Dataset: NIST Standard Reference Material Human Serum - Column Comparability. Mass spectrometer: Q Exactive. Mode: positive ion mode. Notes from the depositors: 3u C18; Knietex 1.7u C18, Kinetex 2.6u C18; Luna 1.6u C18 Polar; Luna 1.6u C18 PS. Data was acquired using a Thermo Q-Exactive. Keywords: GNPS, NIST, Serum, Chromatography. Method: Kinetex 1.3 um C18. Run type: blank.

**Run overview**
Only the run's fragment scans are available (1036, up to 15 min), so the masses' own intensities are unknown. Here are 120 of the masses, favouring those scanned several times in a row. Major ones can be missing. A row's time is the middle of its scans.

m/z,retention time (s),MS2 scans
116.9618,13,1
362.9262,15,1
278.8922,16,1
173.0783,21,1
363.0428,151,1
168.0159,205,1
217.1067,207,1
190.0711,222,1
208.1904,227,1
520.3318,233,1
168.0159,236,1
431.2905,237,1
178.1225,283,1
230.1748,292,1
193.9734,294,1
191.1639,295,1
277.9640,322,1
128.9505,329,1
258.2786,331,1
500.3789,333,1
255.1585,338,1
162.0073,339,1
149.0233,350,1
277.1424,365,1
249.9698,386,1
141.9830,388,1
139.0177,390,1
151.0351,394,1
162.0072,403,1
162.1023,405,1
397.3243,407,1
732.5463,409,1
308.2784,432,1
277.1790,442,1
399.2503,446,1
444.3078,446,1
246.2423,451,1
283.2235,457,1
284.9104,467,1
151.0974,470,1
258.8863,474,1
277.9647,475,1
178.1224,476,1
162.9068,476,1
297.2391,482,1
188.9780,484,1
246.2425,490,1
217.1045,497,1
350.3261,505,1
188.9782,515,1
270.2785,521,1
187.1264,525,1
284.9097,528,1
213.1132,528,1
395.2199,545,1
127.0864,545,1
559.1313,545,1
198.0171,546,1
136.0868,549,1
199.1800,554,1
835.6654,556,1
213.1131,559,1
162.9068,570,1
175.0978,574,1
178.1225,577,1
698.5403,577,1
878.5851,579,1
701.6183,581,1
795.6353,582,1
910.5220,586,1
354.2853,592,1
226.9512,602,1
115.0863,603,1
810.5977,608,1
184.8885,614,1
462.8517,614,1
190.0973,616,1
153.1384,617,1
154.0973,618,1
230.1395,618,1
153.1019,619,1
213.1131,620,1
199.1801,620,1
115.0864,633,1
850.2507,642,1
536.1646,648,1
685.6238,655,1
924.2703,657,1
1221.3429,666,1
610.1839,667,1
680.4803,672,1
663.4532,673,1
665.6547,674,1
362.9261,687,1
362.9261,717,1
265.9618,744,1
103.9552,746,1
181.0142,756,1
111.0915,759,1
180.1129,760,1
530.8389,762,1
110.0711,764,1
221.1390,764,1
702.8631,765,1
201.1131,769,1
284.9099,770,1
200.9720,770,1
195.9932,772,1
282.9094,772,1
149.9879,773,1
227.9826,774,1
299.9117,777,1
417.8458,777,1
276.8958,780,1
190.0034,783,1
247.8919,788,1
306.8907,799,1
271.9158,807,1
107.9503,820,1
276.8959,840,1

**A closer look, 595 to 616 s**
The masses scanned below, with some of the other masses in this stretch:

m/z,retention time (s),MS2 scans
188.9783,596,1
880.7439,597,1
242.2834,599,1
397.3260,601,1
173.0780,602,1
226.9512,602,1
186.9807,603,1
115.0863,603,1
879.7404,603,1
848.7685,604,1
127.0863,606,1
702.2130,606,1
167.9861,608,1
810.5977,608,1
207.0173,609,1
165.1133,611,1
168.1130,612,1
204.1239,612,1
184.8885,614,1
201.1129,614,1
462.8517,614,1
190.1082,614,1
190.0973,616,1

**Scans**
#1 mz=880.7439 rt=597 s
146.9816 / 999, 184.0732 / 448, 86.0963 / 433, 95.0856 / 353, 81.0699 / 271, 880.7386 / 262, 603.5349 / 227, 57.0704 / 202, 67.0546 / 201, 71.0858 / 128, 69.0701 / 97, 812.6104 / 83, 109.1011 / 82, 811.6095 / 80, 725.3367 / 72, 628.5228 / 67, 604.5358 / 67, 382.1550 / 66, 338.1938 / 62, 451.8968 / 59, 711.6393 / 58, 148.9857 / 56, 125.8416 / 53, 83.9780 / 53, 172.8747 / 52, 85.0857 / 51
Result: Not annotated.

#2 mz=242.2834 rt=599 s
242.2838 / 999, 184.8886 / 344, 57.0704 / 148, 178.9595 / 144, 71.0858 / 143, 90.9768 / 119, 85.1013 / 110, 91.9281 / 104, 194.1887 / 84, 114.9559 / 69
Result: Assigned ions: 85.1013 C6H13+, 71.0858 C5H11+, 57.0704 C4H9+. The ion is C16H36N+.

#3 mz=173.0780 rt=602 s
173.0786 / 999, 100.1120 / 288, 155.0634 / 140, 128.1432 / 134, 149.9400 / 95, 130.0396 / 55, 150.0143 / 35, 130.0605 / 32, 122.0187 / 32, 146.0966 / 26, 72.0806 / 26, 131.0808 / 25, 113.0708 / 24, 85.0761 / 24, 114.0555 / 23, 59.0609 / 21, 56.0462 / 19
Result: Tentative composition C6H14NaO4+. This ion alone may not settle the call.

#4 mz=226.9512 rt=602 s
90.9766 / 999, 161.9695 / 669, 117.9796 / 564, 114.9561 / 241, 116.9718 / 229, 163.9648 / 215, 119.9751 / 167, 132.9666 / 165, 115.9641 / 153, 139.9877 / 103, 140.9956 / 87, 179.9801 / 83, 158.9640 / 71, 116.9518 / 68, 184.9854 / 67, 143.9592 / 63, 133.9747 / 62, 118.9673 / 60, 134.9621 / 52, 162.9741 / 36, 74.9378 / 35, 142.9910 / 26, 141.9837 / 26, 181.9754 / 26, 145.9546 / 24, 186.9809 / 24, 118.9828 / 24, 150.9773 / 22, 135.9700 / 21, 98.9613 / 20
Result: Reads as salt cluster ion.

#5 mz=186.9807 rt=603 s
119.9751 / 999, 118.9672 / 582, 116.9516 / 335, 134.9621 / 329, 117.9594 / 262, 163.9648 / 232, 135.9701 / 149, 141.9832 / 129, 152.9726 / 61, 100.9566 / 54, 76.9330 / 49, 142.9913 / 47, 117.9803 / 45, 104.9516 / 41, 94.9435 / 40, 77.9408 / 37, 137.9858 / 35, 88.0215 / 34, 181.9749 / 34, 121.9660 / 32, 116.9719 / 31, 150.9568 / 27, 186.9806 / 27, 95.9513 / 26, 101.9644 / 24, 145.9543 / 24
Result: Reads as inorganic or metal-containing ion.

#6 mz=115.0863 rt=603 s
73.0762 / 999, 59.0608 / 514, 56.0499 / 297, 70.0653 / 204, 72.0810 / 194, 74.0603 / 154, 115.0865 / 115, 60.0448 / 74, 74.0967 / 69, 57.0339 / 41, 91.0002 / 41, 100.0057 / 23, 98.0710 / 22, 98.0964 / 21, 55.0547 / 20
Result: Fragment formulas: 73.0762 C3H9N2+, 59.0608 C2H7N2+, 56.0499 C3H6N+. C5H11N2O+; most likely C5H10N2O as [M+H]+. No structure assigned.
Structure candidates for C5H10N2O [M+H]+, most likely first: N-(1-aminopropylidene)acetamide, CCC(N)=NC(C)=O, p=12%; N-ethanimidoyl-N-methylacetamide, CC(=N)N(C)C(C)=O, p=5%; none of these, p=83%

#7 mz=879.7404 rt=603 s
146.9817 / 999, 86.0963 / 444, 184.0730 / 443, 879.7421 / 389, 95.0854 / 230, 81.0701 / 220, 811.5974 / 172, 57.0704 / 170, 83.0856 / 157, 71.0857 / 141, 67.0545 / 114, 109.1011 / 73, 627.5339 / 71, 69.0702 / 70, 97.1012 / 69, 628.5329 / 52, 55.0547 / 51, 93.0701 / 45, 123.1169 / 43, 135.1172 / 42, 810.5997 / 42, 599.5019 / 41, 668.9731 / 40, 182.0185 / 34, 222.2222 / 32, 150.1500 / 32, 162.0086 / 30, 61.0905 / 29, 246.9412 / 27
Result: Not annotated.

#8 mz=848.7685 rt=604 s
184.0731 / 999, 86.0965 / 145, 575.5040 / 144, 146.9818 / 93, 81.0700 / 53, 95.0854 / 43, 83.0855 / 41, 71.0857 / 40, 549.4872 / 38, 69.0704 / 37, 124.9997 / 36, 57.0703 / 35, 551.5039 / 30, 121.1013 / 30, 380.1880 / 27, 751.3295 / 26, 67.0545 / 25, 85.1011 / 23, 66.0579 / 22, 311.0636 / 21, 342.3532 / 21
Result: Unknown.

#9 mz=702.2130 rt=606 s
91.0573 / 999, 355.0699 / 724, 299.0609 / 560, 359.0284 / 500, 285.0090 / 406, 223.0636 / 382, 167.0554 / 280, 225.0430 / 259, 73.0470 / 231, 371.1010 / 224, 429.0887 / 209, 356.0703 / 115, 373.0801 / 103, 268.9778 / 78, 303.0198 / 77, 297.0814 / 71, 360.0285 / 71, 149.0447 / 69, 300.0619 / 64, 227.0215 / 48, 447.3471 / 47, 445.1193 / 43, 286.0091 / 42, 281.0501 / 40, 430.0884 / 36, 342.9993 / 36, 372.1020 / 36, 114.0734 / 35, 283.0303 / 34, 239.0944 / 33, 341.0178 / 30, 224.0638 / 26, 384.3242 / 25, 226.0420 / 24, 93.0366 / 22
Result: Reads as siloxane background ion.

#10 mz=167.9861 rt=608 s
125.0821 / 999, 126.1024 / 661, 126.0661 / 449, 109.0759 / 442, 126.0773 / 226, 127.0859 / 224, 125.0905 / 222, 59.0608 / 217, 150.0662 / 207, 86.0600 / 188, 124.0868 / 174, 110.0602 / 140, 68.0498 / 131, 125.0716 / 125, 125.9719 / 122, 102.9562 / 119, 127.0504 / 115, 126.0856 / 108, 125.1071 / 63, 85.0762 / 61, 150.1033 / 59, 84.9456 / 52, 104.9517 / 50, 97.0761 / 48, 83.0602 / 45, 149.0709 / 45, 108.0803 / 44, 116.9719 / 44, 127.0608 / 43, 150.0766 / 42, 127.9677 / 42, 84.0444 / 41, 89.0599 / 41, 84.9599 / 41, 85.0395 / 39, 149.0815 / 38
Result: No confident match or formula.

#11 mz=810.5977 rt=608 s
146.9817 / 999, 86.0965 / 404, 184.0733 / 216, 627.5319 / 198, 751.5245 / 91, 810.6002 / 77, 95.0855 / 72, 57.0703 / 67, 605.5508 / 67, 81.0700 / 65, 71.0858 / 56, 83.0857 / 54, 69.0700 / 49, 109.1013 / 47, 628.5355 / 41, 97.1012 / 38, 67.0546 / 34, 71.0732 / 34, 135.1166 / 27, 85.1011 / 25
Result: The ion is C46H85NO8P+. This scan alone may not settle the call. Much of the strong signal is not assigned to this ion.

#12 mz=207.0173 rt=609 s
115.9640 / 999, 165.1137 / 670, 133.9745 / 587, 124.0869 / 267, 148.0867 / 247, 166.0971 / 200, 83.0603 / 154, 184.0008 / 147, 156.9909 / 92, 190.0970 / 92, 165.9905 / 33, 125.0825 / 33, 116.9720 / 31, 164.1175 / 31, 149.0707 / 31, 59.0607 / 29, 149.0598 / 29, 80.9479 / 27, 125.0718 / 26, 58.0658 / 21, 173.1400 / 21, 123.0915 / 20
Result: Unassigned.

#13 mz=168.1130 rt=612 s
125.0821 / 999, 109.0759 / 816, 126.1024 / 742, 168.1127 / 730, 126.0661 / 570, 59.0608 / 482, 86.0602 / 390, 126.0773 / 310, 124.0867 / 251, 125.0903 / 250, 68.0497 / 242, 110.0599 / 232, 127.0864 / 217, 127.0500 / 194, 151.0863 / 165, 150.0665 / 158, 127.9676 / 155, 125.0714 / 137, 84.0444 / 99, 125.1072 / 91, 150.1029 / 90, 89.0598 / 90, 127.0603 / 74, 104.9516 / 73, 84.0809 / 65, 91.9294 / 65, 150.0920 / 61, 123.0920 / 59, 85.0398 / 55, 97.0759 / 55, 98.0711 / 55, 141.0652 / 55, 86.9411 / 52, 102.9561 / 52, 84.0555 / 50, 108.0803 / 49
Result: Fragments: 126.1024 C6H12N3+, 126.0661 C5H8N3O+, 109.0759 C6H9N2+, 59.0608 C2H7N2+. The ion is C8H14N3O+.

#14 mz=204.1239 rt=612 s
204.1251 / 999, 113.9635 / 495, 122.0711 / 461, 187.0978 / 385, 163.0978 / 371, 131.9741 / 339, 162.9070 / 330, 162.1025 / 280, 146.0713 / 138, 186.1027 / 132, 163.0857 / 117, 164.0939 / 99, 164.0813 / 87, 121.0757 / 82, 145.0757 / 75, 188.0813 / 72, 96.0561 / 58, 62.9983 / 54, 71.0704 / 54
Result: Assigned product ions: 187.0978 C10H11N4+, 163.0978 C8H11N4+, 162.1025 C9H12N3+, 122.0711 C6H8N3+. The ion is C10H14N5+.

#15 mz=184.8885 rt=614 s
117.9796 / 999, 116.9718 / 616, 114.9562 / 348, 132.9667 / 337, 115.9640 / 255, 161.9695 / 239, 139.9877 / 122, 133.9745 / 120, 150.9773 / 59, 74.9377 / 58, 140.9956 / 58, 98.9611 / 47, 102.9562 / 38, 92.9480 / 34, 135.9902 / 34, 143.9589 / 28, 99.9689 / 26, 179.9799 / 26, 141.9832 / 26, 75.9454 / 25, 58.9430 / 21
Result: Reads as inorganic or metal-containing ion.

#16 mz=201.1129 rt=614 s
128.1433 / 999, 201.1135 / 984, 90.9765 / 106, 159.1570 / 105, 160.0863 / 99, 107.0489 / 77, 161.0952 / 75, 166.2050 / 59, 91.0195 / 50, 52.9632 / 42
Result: Tentative composition C11H13N4+. This spectrum alone may not be enough to confirm it.

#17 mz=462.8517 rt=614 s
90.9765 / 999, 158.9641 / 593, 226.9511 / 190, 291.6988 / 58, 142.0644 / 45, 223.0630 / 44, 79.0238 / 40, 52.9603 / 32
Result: Likely salt cluster ion: C4H8O10Cl2Na6K+.

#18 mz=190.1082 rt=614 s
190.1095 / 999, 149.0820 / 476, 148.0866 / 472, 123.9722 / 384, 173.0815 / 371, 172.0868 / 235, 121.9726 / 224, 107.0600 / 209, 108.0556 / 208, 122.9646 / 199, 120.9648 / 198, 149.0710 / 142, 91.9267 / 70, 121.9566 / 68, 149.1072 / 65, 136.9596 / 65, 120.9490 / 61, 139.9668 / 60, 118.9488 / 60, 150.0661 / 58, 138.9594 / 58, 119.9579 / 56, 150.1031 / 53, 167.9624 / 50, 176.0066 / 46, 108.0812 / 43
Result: The ion is C9H12N5+. This scan alone may not settle the call.

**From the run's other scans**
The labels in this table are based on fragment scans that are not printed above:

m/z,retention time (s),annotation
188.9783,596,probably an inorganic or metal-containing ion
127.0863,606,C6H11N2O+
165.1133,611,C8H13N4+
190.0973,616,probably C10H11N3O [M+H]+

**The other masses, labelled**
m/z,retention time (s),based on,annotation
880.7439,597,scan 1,no label
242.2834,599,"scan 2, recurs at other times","probably C16H36N+ (perhaps background, or a peak's tail)"
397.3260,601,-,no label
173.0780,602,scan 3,tentatively C6H14NaO4+
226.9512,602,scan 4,probably a salt cluster ion
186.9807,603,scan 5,probably an inorganic or metal-containing ion
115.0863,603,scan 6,probably C5H10N2O [M+H]+
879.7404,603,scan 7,no label
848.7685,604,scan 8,no label
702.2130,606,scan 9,probably a siloxane background ion
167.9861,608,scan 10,no label
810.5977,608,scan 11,probably C46H85NO8P+ (the spectrum may be mixed)
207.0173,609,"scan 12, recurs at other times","no label (perhaps background, or a peak's tail)"
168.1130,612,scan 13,C8H14N3O+
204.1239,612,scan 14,C10H14N5+
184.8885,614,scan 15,probably an inorganic or metal-containing ion
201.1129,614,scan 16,tentatively C11H13N4+
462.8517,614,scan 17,probably a salt cluster ion
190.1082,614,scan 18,probably C9H12N5+